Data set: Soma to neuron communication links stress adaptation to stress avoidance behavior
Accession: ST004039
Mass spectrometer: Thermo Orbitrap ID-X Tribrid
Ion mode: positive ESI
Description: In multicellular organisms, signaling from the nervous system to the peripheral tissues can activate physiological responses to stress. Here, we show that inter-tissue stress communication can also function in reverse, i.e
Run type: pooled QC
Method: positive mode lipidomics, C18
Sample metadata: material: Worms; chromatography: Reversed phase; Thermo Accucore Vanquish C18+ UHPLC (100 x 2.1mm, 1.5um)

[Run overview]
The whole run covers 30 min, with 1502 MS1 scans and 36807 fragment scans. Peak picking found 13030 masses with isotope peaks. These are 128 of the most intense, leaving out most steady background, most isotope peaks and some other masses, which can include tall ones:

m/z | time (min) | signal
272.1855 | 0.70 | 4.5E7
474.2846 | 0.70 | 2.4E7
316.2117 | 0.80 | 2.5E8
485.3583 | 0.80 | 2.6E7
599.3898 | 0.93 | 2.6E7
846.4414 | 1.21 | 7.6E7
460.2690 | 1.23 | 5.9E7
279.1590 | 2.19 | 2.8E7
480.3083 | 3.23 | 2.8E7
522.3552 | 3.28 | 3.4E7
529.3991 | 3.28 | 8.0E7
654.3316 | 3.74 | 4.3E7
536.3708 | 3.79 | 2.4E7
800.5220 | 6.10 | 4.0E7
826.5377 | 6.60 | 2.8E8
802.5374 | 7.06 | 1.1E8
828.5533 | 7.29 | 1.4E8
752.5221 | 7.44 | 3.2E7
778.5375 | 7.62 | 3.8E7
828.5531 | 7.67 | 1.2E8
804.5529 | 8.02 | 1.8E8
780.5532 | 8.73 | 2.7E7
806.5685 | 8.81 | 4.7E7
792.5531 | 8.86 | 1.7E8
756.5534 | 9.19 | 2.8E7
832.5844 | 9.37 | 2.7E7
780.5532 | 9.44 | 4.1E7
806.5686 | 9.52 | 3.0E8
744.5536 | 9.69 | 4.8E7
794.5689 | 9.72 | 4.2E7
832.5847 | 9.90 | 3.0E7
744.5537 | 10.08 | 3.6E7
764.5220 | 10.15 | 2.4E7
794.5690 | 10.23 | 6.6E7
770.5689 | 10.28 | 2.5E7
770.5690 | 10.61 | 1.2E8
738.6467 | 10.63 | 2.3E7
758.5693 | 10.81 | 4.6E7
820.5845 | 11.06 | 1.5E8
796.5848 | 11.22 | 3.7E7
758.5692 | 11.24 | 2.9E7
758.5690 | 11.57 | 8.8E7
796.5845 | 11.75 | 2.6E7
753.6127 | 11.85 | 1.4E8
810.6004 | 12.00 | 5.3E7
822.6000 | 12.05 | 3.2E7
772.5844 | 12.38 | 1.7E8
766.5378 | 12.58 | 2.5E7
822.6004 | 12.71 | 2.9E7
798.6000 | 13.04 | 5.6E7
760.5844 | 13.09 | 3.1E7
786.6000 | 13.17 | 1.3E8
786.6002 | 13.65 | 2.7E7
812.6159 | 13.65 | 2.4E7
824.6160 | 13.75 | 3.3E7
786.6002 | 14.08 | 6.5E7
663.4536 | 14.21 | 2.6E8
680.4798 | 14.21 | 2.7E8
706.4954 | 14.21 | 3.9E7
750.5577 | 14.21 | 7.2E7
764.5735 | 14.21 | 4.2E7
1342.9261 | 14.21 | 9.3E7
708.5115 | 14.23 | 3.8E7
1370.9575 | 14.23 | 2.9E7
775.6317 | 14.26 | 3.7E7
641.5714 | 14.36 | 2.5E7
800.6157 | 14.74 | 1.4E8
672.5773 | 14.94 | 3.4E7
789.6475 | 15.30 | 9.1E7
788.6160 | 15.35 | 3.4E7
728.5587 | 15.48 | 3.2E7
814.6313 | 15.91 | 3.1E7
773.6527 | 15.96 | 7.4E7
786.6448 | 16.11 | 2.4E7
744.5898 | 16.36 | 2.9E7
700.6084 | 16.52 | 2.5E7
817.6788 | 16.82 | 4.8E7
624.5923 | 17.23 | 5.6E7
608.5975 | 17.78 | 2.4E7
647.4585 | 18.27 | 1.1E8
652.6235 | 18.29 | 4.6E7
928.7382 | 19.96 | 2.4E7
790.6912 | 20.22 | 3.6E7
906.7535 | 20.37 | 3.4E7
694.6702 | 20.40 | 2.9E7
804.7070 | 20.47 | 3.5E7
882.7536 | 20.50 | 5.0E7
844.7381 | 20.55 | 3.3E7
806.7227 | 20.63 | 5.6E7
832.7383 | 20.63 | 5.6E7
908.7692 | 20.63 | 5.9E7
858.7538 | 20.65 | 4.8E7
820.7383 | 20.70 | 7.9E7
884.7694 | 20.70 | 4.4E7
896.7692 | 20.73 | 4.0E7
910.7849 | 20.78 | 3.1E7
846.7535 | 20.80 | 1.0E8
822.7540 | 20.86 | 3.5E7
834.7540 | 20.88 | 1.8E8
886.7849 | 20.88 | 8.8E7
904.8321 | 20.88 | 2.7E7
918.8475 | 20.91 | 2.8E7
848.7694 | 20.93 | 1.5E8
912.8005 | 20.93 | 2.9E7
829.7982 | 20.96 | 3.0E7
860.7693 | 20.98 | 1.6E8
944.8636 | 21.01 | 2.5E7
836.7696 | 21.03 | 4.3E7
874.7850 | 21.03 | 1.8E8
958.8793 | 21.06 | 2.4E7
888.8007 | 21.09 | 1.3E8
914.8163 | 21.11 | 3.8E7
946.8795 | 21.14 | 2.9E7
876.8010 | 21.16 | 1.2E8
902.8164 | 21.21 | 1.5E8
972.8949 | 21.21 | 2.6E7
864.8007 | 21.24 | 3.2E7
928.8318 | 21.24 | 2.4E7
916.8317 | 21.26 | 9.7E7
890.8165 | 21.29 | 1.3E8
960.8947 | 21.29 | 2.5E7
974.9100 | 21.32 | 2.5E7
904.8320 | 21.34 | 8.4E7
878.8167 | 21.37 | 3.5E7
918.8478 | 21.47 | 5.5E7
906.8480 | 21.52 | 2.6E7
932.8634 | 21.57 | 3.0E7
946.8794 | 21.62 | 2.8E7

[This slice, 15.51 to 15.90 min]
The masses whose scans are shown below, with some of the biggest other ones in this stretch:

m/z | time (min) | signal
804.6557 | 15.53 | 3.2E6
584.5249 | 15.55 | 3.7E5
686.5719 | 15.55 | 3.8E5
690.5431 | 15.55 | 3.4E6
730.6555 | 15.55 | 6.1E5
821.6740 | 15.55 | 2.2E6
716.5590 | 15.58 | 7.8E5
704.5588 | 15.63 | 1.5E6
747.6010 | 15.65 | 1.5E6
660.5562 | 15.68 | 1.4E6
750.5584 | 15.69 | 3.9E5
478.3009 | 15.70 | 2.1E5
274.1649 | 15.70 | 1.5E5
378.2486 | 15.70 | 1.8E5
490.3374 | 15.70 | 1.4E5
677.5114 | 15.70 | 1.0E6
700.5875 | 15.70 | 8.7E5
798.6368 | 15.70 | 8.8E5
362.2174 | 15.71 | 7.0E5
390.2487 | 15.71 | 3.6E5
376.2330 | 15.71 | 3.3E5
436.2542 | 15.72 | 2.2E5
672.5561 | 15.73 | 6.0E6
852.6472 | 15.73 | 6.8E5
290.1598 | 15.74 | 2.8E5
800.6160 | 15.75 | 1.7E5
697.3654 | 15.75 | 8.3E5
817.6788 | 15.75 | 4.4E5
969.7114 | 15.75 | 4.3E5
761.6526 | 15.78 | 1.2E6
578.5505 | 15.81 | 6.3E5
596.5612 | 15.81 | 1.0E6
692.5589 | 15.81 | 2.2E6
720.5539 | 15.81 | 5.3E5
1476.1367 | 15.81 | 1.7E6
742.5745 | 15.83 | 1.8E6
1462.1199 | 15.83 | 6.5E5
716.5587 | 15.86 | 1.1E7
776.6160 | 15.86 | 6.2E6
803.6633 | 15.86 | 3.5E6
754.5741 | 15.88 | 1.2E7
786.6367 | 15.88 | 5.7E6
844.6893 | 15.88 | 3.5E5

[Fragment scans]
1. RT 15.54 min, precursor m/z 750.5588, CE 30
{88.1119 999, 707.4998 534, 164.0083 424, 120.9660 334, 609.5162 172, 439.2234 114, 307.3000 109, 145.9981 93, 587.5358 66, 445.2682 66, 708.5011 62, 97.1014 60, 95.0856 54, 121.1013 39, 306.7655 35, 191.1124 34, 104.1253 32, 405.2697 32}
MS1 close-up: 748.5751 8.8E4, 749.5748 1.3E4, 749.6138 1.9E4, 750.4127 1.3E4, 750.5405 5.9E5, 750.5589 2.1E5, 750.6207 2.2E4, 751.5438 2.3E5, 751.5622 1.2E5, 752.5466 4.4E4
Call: By mass alone: 97.1014 C7H13+, 95.0856 C7H11+, 88.1119 C5H14N+. The spectrum may be mixed.

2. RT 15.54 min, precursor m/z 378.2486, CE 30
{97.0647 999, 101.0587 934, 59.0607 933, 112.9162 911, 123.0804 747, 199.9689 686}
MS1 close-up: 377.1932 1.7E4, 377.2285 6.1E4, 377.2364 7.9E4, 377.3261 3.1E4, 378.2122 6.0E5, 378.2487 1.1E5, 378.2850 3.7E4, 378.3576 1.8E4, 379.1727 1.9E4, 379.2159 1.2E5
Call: Composition C18H36NO7+; not identified further. A better scan would help confirm this. Estimated probability 0.93. The spectrum may be mixed.
Fragment ions: m/z 97.0647 C6H9O+; m/z 101.0587 C5H9O2+; m/z 123.0804 C8H11O+

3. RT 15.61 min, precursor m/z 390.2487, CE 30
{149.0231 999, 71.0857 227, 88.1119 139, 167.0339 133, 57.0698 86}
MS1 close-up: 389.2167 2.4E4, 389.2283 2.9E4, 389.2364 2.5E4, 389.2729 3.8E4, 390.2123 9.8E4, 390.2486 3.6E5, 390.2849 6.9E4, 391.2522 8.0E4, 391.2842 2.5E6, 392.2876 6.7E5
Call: Ion formula probably C19H36NO7+. This ion alone may not settle the call. Estimated probability 0.73.
Fragment ions: m/z 57.0698 C4H9+; m/z 71.0857 C5H11+; m/z 88.1119 C5H14N+; m/z 149.0231 C8H5O3+; m/z 167.0339 C8H7O4+

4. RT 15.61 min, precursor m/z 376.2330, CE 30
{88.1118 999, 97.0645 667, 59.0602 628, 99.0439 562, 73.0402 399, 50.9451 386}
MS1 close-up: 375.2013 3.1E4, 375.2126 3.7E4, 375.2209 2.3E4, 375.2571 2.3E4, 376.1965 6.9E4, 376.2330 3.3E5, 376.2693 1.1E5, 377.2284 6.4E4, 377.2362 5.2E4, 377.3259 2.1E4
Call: Ion formula probably C18H34NO7+. A better scan would help confirm this. Estimated probability 0.84.
Fragment ions: m/z 88.1118 C5H14N+; m/z 97.0645 C6H9O+; m/z 99.0439 C5H7O2+

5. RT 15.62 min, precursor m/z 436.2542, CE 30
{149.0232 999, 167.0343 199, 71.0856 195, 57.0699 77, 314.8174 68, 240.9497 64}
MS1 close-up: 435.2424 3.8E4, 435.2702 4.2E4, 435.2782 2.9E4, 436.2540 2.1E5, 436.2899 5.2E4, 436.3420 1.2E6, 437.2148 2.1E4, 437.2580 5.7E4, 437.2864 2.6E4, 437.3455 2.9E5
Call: By mass alone: 71.0856 C5H11+, 57.0699 C4H9+. The spectrum may be mixed.

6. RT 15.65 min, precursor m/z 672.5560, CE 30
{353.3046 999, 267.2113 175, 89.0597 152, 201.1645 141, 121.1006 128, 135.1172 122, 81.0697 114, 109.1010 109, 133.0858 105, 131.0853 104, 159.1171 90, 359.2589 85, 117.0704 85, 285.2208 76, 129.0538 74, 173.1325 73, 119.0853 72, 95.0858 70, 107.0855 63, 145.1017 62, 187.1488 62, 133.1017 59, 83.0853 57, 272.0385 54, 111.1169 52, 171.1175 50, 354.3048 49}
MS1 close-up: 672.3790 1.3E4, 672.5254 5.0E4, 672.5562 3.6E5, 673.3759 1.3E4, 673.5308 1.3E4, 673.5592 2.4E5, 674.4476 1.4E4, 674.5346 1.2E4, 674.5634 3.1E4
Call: Ion formula probably C42H74NO5+.
Fragment ions: m/z 81.0697 C6H9+; m/z 83.0853 C6H11+; m/z 95.0858 C7H11+; m/z 107.0855 C8H11+; m/z 109.1010 C8H13+; m/z 111.1169 C8H15+; m/z 117.0704 C9H9+; m/z 119.0853 C9H11+; m/z 121.1006 C9H13+; m/z 129.0538 C6H9O3+; m/z 131.0853 C10H11+; m/z 133.1017 C10H13+; m/z 135.1172 C10H15+; m/z 145.1017 C11H13+; m/z 159.1171 C12H15+; m/z 171.1175 C13H15+; m/z 173.1325 C13H17+; m/z 187.1488 C14H19+; m/z 285.2208 C20H29O+; m/z 353.3046 C22H41O3+

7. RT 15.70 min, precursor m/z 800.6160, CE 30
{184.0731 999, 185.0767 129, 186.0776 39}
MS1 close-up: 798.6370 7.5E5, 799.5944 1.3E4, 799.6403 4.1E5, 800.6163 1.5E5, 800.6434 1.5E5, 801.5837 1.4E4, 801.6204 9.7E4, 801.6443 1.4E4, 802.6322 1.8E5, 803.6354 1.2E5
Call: C45H87NO8P+; most likely C45H86NO8P as [M+H]+. No structure assigned. Estimated probability 0.89. Class: Glycerophospholipids. The spectrum may be mixed.
Fragment ions: m/z 184.0731 C5H15NO4P+

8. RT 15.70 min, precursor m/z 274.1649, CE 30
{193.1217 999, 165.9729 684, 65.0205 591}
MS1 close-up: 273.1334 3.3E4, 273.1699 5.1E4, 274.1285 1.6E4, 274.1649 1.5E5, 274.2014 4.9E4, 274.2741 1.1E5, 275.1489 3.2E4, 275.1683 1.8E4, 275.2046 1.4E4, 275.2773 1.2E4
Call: Composition C13H24NO5+; not identified further. A better scan would help confirm this. The spectrum may be mixed.

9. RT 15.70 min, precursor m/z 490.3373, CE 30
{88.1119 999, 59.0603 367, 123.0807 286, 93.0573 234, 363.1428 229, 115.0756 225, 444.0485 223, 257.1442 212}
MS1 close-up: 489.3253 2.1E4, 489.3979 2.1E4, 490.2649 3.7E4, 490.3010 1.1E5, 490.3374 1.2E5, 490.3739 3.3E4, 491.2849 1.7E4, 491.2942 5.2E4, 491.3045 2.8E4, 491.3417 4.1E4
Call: By mass alone: 123.0807 C8H11O+, 88.1119 C5H14N+, 59.0603 C2H7N2+. The spectrum may be mixed.

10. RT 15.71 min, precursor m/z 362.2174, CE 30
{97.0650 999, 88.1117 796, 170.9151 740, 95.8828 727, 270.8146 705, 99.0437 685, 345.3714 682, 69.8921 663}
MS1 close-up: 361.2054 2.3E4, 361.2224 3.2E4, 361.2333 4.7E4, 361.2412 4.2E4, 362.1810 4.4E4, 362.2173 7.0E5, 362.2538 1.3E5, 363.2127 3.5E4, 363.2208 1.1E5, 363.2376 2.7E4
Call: Ion formula probably C17H32NO7+. A better scan would help confirm this. Much of the strong signal is not assigned to this ion.

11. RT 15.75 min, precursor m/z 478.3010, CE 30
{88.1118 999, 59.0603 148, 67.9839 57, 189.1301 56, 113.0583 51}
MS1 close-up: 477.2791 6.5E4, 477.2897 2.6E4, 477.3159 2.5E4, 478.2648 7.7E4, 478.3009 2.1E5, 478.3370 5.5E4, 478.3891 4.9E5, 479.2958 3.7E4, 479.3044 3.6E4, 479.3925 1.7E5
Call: By mass alone: 88.1118 C5H14N+, 59.0603 C2H7N2+. The spectrum may be mixed.

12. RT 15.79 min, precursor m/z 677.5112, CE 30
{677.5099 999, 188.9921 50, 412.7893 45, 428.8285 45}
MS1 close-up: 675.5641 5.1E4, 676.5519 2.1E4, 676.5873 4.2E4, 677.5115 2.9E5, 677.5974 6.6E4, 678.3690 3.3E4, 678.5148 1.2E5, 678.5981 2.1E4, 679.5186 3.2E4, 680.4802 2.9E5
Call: Composition C42H70NaO5+; not identified further. This ion alone may not settle the call.

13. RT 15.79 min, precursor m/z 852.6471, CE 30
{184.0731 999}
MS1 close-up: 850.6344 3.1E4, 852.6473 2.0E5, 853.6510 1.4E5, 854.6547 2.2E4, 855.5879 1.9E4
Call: C49H91NO8P+; most likely C49H90NO8P as [M+H]+. No structure assigned. Estimated probability 0.89.
Fragment ions: m/z 184.0731 C5H15NO4P+

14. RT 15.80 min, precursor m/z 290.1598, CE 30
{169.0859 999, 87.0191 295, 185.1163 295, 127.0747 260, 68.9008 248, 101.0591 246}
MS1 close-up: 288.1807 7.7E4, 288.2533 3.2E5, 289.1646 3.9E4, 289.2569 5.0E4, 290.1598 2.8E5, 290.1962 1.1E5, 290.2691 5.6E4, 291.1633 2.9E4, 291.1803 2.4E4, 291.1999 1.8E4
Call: C13H24NO6+; most likely C13H20O6 as [M+NH4]+. No structure assigned. Estimated probability 0.88.
Fragment ions: m/z 101.0591 C5H9O2+ (C8H15NO4 lost); m/z 127.0747 C7H11O2+ (C6H13NO4 lost); m/z 169.0859 C9H13O3+ (C4H11NO3 lost); m/z 185.1163 C10H17O3+ (C3H7NO3 lost)

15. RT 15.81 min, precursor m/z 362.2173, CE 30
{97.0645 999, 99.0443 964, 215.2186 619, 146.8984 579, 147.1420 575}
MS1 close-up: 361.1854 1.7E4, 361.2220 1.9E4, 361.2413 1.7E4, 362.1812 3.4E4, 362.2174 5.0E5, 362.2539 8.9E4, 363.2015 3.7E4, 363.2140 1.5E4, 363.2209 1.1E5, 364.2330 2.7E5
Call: Ion formula probably C17H32NO7+. A better scan would help confirm this. Estimated probability 0.83.
Possible structures for C17H28O7 [M+NH4]+ (probability): [6-oxo-6-(2-prop-2-enoyloxyethoxy)hexyl] 6-hydroxyhexanoate, C=CC(=O)OCCOC(=O)CCCCCOC(=O)CCCCCO (0.14); other (0.86)
Fragment ions: m/z 97.0645 C6H9O+; m/z 99.0443 C5H7O2+

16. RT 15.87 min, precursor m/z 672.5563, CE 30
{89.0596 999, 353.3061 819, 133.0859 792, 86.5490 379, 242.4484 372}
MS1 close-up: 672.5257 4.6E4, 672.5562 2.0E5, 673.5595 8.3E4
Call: Composition C42H74NO5+; not identified further. A better scan would help confirm this. Estimated probability 0.97.
Fragment ions: m/z 353.3061 C25H39N+•

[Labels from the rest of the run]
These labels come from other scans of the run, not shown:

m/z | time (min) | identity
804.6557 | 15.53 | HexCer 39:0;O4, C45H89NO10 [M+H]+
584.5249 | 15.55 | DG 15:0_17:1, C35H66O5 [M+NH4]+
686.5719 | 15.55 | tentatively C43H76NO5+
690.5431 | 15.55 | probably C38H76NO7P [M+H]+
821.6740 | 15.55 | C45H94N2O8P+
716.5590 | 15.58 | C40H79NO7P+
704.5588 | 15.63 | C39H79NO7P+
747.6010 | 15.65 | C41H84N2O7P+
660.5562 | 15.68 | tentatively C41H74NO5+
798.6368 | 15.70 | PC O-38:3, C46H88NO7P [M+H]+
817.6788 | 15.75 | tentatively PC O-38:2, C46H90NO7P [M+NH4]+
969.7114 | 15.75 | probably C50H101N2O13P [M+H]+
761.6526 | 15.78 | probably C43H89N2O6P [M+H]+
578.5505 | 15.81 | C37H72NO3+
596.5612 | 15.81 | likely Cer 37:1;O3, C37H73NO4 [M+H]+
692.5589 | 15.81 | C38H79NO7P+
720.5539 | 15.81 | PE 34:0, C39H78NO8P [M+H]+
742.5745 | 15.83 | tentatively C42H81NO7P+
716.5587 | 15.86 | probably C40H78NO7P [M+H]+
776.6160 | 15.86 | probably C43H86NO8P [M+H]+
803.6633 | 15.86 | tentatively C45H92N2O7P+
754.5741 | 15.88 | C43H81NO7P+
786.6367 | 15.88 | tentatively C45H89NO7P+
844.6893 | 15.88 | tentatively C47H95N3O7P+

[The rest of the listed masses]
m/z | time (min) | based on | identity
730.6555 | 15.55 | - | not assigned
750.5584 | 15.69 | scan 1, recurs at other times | not assigned (perhaps background, or a peak's tail)
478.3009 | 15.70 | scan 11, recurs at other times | not assigned (perhaps background, or a peak's tail)
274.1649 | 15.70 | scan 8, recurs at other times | probably C13H24NO5+ (the spectrum may be mixed) (perhaps background, or a peak's tail)
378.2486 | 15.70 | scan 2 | probably C18H36NO7+ (the spectrum may be mixed)
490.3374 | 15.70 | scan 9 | not assigned
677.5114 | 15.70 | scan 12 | probably C42H70NaO5+
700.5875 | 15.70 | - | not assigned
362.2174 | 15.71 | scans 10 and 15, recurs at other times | tentatively C17H32NO7+ (the spectrum may be mixed) (perhaps background, or a peak's tail)
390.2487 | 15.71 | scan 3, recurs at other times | tentatively C19H36NO7+ (perhaps background, or a peak's tail)
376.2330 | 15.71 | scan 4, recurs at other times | tentatively C18H34NO7+ (perhaps background, or a peak's tail)
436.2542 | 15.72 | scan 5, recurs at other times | not assigned (perhaps background, or a peak's tail)
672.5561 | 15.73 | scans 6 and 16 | tentatively C42H74NO5+
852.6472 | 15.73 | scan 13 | probably C49H90NO8P [M+H]+
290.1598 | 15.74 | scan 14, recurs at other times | probably C13H20O6 [M+NH4]+ (perhaps background, or a peak's tail)
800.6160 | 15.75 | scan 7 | probably C45H86NO8P [M+H]+ (the spectrum may be mixed)
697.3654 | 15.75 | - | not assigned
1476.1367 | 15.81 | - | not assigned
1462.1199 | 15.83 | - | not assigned